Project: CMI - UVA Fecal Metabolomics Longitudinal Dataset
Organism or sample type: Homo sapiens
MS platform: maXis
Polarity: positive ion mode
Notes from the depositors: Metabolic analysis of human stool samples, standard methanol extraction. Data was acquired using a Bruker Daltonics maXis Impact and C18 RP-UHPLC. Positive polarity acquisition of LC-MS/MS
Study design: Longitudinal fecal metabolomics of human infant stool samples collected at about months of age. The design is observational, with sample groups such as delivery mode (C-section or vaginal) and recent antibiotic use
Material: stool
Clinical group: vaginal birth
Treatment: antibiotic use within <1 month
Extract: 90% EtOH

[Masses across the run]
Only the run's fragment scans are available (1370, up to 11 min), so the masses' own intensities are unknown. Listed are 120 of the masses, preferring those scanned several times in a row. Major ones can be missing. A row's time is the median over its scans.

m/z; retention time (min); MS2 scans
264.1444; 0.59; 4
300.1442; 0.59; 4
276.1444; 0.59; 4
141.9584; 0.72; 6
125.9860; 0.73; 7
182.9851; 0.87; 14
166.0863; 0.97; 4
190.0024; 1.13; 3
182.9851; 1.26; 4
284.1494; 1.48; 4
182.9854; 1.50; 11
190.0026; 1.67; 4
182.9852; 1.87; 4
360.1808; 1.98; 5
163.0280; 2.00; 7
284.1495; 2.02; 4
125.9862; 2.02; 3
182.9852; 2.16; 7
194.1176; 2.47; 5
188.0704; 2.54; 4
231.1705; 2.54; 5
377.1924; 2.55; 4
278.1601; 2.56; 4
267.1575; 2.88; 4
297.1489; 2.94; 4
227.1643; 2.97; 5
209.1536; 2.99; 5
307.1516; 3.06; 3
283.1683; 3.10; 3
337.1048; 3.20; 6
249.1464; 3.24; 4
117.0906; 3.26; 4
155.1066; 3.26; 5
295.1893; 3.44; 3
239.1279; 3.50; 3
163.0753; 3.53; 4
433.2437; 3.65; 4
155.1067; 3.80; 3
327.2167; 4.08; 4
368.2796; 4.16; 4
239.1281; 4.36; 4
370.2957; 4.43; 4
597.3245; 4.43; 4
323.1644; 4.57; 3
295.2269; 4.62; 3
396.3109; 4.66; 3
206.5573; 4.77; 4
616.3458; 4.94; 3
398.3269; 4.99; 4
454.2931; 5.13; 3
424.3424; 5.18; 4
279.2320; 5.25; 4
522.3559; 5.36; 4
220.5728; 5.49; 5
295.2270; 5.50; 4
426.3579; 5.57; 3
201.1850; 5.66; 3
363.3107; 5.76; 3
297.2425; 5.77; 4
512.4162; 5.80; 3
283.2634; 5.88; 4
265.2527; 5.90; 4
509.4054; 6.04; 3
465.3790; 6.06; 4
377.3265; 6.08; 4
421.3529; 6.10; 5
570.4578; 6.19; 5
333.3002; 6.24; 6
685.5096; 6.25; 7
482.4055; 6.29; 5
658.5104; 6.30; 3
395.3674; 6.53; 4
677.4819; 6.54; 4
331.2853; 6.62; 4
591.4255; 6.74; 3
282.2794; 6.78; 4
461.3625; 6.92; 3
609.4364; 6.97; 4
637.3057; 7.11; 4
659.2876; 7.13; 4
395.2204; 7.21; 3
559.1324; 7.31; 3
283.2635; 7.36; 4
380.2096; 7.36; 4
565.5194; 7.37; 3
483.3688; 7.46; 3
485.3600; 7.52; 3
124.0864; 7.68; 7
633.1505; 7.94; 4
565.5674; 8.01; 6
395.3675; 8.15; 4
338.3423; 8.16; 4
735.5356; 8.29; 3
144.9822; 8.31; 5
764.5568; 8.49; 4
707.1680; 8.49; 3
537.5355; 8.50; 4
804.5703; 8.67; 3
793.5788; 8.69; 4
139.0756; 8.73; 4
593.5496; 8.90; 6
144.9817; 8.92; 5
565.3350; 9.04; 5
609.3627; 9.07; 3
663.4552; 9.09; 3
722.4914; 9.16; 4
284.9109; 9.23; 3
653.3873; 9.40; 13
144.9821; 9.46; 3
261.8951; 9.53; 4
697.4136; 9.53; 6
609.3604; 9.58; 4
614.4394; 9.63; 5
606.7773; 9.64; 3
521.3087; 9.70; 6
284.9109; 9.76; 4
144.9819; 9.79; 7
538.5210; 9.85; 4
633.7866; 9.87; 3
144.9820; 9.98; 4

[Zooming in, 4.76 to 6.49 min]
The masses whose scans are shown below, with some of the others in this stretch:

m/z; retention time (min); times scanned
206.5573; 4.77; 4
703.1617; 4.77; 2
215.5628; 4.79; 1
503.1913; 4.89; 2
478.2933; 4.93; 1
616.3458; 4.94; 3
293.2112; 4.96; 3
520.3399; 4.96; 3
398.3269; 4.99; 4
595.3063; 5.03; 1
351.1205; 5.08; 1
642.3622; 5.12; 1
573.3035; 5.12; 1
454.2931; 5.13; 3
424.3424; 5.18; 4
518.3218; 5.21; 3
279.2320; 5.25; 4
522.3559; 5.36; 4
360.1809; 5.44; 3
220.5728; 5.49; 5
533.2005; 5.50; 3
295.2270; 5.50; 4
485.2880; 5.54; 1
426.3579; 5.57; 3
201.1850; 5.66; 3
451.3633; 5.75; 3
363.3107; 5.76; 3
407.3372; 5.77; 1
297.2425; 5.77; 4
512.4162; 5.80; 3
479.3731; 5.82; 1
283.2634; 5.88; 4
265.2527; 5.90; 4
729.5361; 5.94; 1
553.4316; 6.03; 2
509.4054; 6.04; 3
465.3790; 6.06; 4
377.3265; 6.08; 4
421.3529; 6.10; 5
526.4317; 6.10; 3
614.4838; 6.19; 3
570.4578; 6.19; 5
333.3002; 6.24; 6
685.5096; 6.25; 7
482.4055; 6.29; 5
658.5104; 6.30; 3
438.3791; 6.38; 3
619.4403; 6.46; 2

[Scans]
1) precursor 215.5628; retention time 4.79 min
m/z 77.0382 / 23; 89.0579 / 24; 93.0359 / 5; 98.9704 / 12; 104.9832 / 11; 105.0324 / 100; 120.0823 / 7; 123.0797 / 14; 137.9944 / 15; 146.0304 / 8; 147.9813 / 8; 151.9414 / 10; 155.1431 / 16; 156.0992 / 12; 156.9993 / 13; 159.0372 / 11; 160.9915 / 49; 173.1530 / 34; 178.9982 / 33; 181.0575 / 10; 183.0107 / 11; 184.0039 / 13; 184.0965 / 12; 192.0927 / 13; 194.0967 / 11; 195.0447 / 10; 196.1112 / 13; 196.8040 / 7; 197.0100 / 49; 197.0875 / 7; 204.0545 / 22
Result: No annotation.

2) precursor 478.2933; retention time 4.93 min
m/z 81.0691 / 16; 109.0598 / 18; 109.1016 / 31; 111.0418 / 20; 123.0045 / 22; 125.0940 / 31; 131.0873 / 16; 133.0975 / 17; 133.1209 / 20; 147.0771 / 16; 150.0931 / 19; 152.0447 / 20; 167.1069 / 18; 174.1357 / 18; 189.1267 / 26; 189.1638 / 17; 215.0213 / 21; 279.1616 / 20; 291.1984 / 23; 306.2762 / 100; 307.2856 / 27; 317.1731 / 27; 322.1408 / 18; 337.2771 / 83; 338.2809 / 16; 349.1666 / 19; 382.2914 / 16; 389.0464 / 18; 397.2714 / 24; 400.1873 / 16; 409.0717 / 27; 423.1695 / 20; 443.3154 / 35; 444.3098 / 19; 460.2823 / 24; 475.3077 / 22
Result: The ion is C23H45NO7P+. This scan alone may not settle the call.

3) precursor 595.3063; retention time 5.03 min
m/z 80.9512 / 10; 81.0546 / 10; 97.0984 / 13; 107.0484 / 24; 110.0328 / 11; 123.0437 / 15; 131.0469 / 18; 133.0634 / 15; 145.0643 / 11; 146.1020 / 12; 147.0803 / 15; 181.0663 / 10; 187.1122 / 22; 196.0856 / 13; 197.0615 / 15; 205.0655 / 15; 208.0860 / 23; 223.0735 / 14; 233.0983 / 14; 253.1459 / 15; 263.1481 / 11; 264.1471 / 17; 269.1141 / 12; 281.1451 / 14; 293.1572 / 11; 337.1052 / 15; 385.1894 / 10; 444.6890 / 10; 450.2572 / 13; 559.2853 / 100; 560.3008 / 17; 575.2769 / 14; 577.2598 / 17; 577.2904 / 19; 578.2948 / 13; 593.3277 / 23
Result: Neutral losses: 2 H2O to 559.2853. By mass alone: 123.0437 C7H7O2+.

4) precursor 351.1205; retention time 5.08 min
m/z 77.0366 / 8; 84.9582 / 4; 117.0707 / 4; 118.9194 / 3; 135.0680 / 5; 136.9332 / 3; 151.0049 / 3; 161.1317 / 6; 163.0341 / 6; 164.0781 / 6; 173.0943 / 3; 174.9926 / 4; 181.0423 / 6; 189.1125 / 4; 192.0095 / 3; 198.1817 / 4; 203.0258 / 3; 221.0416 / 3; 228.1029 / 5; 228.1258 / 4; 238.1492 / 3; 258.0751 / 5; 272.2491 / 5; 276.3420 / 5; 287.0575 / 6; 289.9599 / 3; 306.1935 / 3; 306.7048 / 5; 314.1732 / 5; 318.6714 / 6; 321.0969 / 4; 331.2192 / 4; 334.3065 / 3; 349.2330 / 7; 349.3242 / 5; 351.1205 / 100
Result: The ion is C19H20NaO5+. Another ion of the same compound would help confirm this.

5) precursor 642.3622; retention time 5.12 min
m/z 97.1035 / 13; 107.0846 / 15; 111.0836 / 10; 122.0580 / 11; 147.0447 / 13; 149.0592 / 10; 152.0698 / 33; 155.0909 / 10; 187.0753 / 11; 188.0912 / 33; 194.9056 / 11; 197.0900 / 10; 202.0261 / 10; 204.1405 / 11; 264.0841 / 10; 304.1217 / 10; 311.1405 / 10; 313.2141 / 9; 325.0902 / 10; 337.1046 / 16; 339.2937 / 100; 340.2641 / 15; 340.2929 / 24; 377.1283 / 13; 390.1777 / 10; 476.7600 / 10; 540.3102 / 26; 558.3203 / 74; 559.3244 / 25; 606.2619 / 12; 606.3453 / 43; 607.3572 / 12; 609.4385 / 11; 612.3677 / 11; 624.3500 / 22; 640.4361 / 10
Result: Neutral losses: H2O to 624.3500. By mass alone: 107.0846 C8H11+.

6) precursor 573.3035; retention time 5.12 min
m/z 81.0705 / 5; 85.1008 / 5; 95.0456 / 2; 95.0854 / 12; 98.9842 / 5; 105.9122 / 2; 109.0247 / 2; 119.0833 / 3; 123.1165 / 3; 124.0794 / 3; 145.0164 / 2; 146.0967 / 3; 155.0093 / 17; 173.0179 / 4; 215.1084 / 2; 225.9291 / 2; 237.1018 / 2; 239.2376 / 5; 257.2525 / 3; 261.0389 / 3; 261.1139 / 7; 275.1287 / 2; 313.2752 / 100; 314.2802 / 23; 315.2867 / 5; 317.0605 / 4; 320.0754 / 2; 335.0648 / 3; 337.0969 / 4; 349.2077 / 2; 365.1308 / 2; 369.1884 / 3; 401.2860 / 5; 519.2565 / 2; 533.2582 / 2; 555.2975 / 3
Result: Best ion formula, uncertain: C25H50O12P+. This scan alone may not settle the call.

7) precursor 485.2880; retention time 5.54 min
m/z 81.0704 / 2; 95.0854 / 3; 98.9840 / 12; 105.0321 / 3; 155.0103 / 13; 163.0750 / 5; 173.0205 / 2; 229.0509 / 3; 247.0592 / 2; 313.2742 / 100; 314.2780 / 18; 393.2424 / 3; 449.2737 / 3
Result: Tentative: LPG 16:0 (C22H45O9P, [M+H]+). (lysophosphatidylglycerol).
Assigned peaks: 155.0103 = C3H8O5P+ | 173.0205 = C3H10O6P+ | 313.2742 = C19H37O3+

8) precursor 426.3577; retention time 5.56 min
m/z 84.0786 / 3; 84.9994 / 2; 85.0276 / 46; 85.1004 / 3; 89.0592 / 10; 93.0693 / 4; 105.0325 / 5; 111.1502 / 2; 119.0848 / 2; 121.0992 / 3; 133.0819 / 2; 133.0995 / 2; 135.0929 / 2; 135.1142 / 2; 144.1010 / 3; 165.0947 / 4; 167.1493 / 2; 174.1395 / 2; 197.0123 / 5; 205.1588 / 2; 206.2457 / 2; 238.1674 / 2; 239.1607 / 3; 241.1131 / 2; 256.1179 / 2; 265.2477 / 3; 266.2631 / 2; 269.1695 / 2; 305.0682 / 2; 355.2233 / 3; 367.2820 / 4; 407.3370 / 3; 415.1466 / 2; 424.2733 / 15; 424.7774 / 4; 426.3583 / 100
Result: Lipid: CAR 18:1 (C25H47NO4, [M+H]+).
Assigned peaks: 85.0276 = C4H5O2+ | 85.1004 = C6H13+ | 93.0693 = C7H9+ | 105.0325 = C7H5O+ | 119.0848 = C9H11+ | 144.1010 = C7H14NO2+ | 367.2820 = C22H39O4+ (loss of C3H9N) | 426.3583 = C25H48NO4+ (precursor)

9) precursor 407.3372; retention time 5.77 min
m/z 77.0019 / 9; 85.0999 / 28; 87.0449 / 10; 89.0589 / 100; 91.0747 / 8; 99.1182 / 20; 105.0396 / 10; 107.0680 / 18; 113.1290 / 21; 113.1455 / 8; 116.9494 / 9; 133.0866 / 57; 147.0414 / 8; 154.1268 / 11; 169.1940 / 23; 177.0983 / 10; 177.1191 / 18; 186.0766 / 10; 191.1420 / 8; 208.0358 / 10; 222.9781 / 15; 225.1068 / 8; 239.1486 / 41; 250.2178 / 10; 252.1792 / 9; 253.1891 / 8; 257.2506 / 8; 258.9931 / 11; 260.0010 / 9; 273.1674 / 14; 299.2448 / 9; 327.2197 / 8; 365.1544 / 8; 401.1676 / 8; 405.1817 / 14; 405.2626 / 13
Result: Tentatively Laureth-5, CCCCCCCCCCCCOCCOCCOCCOCCOCCO or a related isomer (C22H46O6, [M+H]+). Estimated probability 0.58. Likely class: Organooxygen compounds.
Structure candidates for C22H46O6 [M+H]+, most likely first: Laureth-5, CCCCCCCCCCCCOCCOCCOCCOCCOCCO, p=0.43 | CCCCCCCCCCC(C)OCCOCCOCCOCCOCCO, p=0.03 | CCCCCCCCOCCOCCOCCOCCOCCOCCCC, p=0.03 | other, p=0.51
Assigned peaks: 87.0449 = C4H7O2+ | 91.0747 = C4H11O2+ | 169.1940 = C12H25+ | 191.1420 = C13H19O+ | 239.1486 = C10H23O6+

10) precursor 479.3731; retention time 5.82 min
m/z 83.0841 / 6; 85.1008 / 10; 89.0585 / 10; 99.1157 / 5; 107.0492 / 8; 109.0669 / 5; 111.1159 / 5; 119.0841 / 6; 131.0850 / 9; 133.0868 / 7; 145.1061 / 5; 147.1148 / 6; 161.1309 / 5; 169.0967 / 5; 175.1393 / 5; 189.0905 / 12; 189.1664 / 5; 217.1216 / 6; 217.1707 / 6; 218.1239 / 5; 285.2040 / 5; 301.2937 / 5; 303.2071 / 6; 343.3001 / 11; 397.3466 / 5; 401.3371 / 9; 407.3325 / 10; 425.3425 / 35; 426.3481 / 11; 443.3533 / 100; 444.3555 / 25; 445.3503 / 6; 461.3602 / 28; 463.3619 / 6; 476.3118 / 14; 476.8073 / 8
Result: C29H51O5+; most likely C29H50O5 as [M+H]+. No structure assigned. Estimated probability 0.90. Likely class: Steroids and steroid derivatives.
Assigned peaks: 85.1008 = C6H13+ | 99.1157 = C7H15+ | 107.0492 = C7H7O+ | 111.1159 = C8H15+ | 131.0850 = C10H11+ | 189.0905 = C12H13O2+ | 217.1216 = C14H17O2+ | 343.3001 = C24H39O+ | 397.3466 = C28H45O+ | 425.3425 = C29H45O2+ (loss of 3 H2O) | 443.3533 = C29H47O3+ (loss of 2 H2O) | 461.3602 = C29H49O4+ (loss of H2O)

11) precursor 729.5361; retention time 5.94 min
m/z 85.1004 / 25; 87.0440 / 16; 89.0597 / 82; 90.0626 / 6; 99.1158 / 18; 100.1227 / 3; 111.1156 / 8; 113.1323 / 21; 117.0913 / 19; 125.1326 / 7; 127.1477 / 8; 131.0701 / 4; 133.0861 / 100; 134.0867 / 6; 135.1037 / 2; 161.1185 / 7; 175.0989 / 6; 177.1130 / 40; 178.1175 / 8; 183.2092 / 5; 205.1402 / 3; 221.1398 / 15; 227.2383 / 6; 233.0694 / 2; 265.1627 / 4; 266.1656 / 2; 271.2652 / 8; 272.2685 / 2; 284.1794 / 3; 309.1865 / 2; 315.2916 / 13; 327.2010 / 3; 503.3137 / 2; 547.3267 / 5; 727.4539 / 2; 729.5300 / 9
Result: Tentatively CCCCCCCCCCCCCOCCOCCOCCOCCOCCOCCOCCOCCOCCOCCOCCOCCO or a related isomer (C37H76O13, [M+H]+). Estimated probability 0.51. Likely class: Organooxygen compounds.
Structure candidates for C37H76O13 [M+H]+, most likely first: CCCCCCCCCCCCCOCCOCCOCCOCCOCCOCCOCCOCCOCCOCCOCCOCCO, p=0.36 | CC(C)CCCCCCCCCCOCCOCCOCCOCCOCCOCCOCCOCCOCCOCCOCCOCCO, p=0.06 | CCCCCCC(CCCCC)COCCOCCOCCOCCOCCOCCOCCOCCOCCOCCOCCOCCO, p=0.05 | CCCCCCCC(CCCCC)OCCOCCOCCOCCOCCOCCOCCOCCOCCOCCOCCOCCO, p=0.04 | other, p=0.49
Assigned peaks: 85.1004 = C6H13+ | 87.0440 = C4H7O2+ | 89.0597 = C4H9O2+ | 99.1158 = C7H15+ | 113.1323 = C8H17+ | 117.0913 = C6H13O2+ | 125.1326 = C9H17+ | 127.1477 = C9H19+ | 131.0701 = C6H11O3+ | 133.0861 = C6H13O3+ | 729.5300 = C37H77O13+ (precursor)

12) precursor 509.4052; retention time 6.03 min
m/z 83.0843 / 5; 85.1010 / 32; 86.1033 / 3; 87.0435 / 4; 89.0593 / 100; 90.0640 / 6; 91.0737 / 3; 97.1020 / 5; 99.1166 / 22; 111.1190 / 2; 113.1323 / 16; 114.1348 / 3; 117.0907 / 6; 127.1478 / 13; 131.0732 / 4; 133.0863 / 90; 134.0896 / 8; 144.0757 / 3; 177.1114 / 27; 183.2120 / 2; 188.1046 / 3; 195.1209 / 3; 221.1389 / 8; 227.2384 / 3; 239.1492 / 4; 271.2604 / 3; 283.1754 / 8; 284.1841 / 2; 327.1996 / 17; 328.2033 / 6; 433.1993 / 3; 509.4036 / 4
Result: C27H57O8+; most likely C27H56O8 as [M+H]+. No structure assigned. Estimated probability 0.98. Likely class: Organooxygen compounds.
Structure candidates for C27H56O8 [M+H]+, most likely first: CCCCCCCCCCCCCOCCOCCOCCOCCOCCOCCOCCO, p=0.13 | CC(C)CCCCCCCCCCOCCOCCOCCOCCOCCOCCOCCO, p=0.09 | other, p=0.78
Assigned peaks: 85.1010 = C6H13+ | 87.0435 = C4H7O2+ | 99.1166 = C7H15+ | 113.1323 = C8H17+ | 117.0907 = C6H13O2+ | 127.1478 = C9H19+ | 239.1492 = C10H23O6+ | 283.1754 = C12H27O7+ | 327.1996 = C14H31O8+ | 509.4036 = C27H57O8+ (precursor)

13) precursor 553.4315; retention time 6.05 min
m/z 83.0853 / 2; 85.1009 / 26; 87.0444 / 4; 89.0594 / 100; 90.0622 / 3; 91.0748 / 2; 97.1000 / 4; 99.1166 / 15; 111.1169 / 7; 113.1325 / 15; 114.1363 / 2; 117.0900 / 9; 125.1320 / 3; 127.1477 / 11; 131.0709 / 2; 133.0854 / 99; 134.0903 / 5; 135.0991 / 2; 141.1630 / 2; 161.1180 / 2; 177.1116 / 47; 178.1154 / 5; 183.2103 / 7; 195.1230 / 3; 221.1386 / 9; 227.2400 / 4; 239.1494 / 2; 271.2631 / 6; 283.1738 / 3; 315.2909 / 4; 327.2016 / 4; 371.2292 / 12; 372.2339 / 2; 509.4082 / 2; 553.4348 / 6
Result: The ion is C29H61O9+. Estimated probability 0.98. Likely class: Organooxygen compounds.
Assigned peaks: 85.1009 = C6H13+ | 89.0594 = C4H9O2+ | 99.1166 = C7H15+ | 111.1169 = C8H15+ | 113.1325 = C8H17+ | 117.0900 = C6H13O2+ | 127.1477 = C9H19+ | 133.0854 = C6H13O3+ | 177.1116 = C8H17O4+ | 183.2103 = C13H27+ | 221.1386 = C10H21O5+ | 271.2631 = C17H35O2+ | 553.4348 = C29H61O9+ (precursor)

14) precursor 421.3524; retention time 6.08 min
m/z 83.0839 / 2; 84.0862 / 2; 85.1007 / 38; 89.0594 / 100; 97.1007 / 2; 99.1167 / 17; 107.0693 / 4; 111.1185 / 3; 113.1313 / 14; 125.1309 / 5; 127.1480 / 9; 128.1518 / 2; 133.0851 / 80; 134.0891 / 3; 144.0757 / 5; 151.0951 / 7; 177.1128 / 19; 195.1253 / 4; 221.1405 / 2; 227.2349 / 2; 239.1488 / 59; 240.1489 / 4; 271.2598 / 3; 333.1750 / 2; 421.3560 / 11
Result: C23H49O6+; most likely C23H48O6 as [M+H]+. No structure assigned. Estimated probability 0.95. Likely class: Organooxygen compounds.
Structure candidates for C23H48O6 [M+H]+, most likely first: 2-[2-[2-[2-(2-tridecoxyethoxy)ethoxy]ethoxy]ethoxy]ethanol, CCCCCCCCCCCCCOCCOCCOCCOCCOCCO, p=0.46 | CC(C)CC(C)CC(C)CC(C)COCCOCCOCCOCCOCCO, p=0.04 | CC(C)CC(C)CCCC(C)CCOCCOCCOCCOCCOCCO, p=0.03 | other, p=0.47
Assigned peaks: 85.1007 = C6H13+ | 99.1167 = C7H15+ | 107.0693 = C4H11O3+ | 113.1313 = C8H17+ | 127.1480 = C9H19+ | 239.1488 = C10H23O6+ | 421.3560 = C23H49O6+ (precursor)

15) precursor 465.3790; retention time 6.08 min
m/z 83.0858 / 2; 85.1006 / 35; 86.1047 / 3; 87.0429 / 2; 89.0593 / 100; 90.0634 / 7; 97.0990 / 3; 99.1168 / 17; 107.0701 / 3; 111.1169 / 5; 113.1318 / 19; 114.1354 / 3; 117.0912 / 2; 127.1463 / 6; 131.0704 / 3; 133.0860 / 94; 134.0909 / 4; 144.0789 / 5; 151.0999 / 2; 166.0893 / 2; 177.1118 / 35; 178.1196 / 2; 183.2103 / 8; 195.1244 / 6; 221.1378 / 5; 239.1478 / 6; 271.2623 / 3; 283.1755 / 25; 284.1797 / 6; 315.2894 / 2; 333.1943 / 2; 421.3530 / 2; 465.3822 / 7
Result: C25H53O7+; most likely C25H52O7 as [M+H]+. No structure assigned. Estimated probability 0.98. Likely class: Organooxygen compounds.
Assigned peaks: 85.1006 = C6H13+ | 99.1168 = C7H15+ | 111.1169 = C8H15+ | 113.1318 = C8H17+ | 183.2103 = C13H27+ | 239.1478 = C10H23O6+ | 283.1755 = C12H27O7+ | 465.3822 = C25H53O7+ (precursor)

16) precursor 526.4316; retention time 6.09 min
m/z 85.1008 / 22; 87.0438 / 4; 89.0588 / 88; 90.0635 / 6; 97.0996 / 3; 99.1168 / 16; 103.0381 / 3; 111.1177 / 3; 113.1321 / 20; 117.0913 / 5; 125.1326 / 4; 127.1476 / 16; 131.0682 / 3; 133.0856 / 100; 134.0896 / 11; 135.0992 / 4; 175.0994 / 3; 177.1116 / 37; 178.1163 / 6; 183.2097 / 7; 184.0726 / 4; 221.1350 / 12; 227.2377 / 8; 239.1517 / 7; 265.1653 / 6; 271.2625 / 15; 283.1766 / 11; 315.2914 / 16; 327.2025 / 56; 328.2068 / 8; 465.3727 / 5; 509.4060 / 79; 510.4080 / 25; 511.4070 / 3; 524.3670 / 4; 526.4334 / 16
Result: Appears at about the same time as scan 12, and together they fit one molecule, C27H56O8, as [M+H]+ there and [M+NH4]+ here. The ion is then C27H60NO8+.
Structure candidates for C27H56O8 [M+NH4]+, most likely first: CCCCCCCCCCCCCOCCOCCOCCOCCOCCOCCOCCO, p=0.23 | CC(C)CCCCCCCCCCOCCOCCOCCOCCOCCOCCOCCO, p=0.16 | other, p=0.61
Assigned peaks: 85.1008 = C6H13+ | 87.0438 = C4H7O2+ | 99.1168 = C7H15+ | 113.1321 = C8H17+ | 117.0913 = C6H13O2+ | 127.1476 = C9H19+ | 183.2097 = C13H27+ | 265.1653 = C12H25O6+ | 271.2625 = C17H35O2+ | 509.4060 = C27H57O8+ (loss of NH3) | 526.4334 = C27H60NO8+ (precursor)

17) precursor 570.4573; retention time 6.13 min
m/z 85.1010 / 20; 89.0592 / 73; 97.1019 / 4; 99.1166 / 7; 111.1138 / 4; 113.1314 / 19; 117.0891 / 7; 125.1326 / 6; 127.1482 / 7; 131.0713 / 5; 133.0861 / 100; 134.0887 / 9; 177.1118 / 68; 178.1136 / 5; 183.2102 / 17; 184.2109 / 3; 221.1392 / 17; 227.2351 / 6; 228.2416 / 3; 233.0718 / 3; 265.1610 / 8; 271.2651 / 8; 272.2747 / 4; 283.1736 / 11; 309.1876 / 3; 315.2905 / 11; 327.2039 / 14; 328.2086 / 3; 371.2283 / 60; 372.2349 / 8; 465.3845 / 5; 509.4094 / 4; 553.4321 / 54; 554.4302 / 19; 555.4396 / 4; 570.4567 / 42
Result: C29H64NO9+; most likely C29H60O9 as [M+NH4]+. No structure assigned. Estimated probability 0.95. Likely class: Organooxygen compounds.
Structure candidates for C29H60O9 [M+NH4]+, most likely first: CCCCCCCCCCCCCOCCOCCOCCOCCOCCOCCOCCOCCO, p=0.33 | CC(C)CCCCCCCCCCOCCOCCOCCOCCOCCOCCOCCOCCO, p=0.07 | other, p=0.60
Assigned peaks: 85.1010 = C6H13+ | 89.0592 = C4H9O2+ | 97.1019 = C7H13+ | 99.1166 = C7H15+ | 113.1314 = C8H17+ | 125.1326 = C9H17+ | 127.1482 = C9H19+ | 133.0861 = C6H13O3+ | 177.1118 = C8H17O4+ | 183.2102 = C13H27+ | 283.1736 = C12H27O7+ | 371.2283 = C16H35O9+ | 553.4321 = C29H61O9+ (loss of NH3) | 570.4567 = C29H64NO9+ (precursor)

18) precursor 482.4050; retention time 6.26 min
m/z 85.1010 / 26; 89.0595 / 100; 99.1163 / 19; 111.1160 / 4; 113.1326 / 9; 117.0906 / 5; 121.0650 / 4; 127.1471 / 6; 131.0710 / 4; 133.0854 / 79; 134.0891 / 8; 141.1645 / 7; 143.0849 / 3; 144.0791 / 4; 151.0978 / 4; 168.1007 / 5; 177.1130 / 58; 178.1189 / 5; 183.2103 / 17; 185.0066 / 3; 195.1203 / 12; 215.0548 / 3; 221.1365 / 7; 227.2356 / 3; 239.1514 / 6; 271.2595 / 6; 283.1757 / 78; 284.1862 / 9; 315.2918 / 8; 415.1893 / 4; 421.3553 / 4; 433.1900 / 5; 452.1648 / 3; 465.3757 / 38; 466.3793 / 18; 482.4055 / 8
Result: C25H56NO7+; most likely C25H52O7 as [M+NH4]+. No structure assigned. Estimated probability 0.97. Likely class: Organooxygen compounds.
Assigned peaks: 85.1010 = C6H13+ | 99.1163 = C7H15+ | 113.1326 = C8H17+ | 117.0906 = C6H13O2+ | 121.0650 = C8H9O+ | 127.1471 = C9H19+ | 141.1645 = C10H21+ | 168.1007 = C9H14NO2+ | 183.2103 = C13H27+ | 283.1757 = C12H27O7+ | 465.3757 = C25H53O7+ (loss of NH3) | 482.4055 = C25H56NO7+ (precursor)

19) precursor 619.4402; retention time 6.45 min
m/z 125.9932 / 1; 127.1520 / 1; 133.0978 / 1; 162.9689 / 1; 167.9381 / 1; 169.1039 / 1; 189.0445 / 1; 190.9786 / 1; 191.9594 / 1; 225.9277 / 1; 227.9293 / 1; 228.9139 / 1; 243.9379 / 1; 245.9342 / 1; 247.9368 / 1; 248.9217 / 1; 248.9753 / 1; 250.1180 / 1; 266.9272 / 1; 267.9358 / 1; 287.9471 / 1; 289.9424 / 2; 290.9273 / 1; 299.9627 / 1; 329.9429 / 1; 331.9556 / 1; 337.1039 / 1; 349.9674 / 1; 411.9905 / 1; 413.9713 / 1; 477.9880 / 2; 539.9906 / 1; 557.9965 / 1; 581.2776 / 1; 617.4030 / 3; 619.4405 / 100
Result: Best ion formula, uncertain: C31H64NaO10+. Another ion of the same compound would help confirm this.

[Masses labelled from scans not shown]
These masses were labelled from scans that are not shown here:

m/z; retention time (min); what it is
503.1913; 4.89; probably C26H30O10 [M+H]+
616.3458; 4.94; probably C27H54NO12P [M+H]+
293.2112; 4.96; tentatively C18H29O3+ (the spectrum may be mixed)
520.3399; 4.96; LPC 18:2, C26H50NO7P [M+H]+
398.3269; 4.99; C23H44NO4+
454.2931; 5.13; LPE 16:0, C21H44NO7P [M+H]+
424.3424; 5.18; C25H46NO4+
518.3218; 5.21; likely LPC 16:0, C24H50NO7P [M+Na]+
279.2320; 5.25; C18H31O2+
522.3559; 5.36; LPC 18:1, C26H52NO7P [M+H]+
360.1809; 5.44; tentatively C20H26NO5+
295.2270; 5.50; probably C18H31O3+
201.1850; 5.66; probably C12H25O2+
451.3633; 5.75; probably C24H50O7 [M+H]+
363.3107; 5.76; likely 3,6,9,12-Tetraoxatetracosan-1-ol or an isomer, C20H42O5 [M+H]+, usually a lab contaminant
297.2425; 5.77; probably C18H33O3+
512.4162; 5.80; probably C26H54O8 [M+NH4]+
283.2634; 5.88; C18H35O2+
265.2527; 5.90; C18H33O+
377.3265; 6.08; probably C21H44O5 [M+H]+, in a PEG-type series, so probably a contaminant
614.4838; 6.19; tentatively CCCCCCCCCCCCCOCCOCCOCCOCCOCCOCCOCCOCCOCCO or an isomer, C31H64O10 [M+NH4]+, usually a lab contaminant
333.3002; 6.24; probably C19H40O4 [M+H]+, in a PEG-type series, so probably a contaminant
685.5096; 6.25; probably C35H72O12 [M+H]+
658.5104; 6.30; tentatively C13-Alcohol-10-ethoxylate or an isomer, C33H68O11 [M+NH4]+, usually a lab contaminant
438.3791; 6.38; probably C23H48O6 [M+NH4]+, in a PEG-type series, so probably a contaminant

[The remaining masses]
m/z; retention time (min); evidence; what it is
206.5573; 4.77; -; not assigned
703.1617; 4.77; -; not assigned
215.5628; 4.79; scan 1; not assigned
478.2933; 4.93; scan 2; probably C23H45NO7P+
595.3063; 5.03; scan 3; not assigned
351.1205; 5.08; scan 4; probably C19H20NaO5+
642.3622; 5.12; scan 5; not assigned
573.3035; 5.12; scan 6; tentatively C25H50O12P+
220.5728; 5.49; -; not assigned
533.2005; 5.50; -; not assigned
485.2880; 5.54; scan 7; tentatively LPG 16:0 or an isomer, C22H45O9P [M+H]+
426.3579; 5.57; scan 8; CAR 18:1, C25H47NO4 [M+H]+
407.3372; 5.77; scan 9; tentatively Laureth-5 or an isomer, C22H46O6 [M+H]+, usually a lab contaminant
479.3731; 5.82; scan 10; probably C29H50O5 [M+H]+
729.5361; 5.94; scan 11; tentatively CCCCCCCCCCCCCOCCOCCOCCOCCOCCOCCOCCOCCOCCOCCOCCOCCO or an isomer, C37H76O13 [M+H]+, usually a lab contaminant
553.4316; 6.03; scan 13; C29H61O9+, in a PEG-type series, so probably a contaminant
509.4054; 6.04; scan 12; probably C27H56O8 [M+H]+, in a PEG-type series, so probably a contaminant
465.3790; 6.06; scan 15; probably C25H52O7 [M+H]+, in a PEG-type series, so probably a contaminant
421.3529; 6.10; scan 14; probably C23H48O6 [M+H]+, in a PEG-type series, so probably a contaminant
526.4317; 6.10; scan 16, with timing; probably [M+NH4]+ of the molecule that gives 509.4054 (C27H56O8), in a PEG-type series, so probably a contaminant
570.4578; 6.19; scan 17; probably C29H60O9 [M+NH4]+, in a PEG-type series, so probably a contaminant
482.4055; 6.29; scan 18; probably C25H52O7 [M+NH4]+, in a PEG-type series, so probably a contaminant
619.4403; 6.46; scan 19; tentatively C31H64NaO10+

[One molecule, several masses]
- At 6.04 min, 2 masses probably come from one molecule, C27H56O8, in a PEG-type series, so probably a contaminant: 509.4054 [M+H]+ and 526.4317 [M+NH4]+.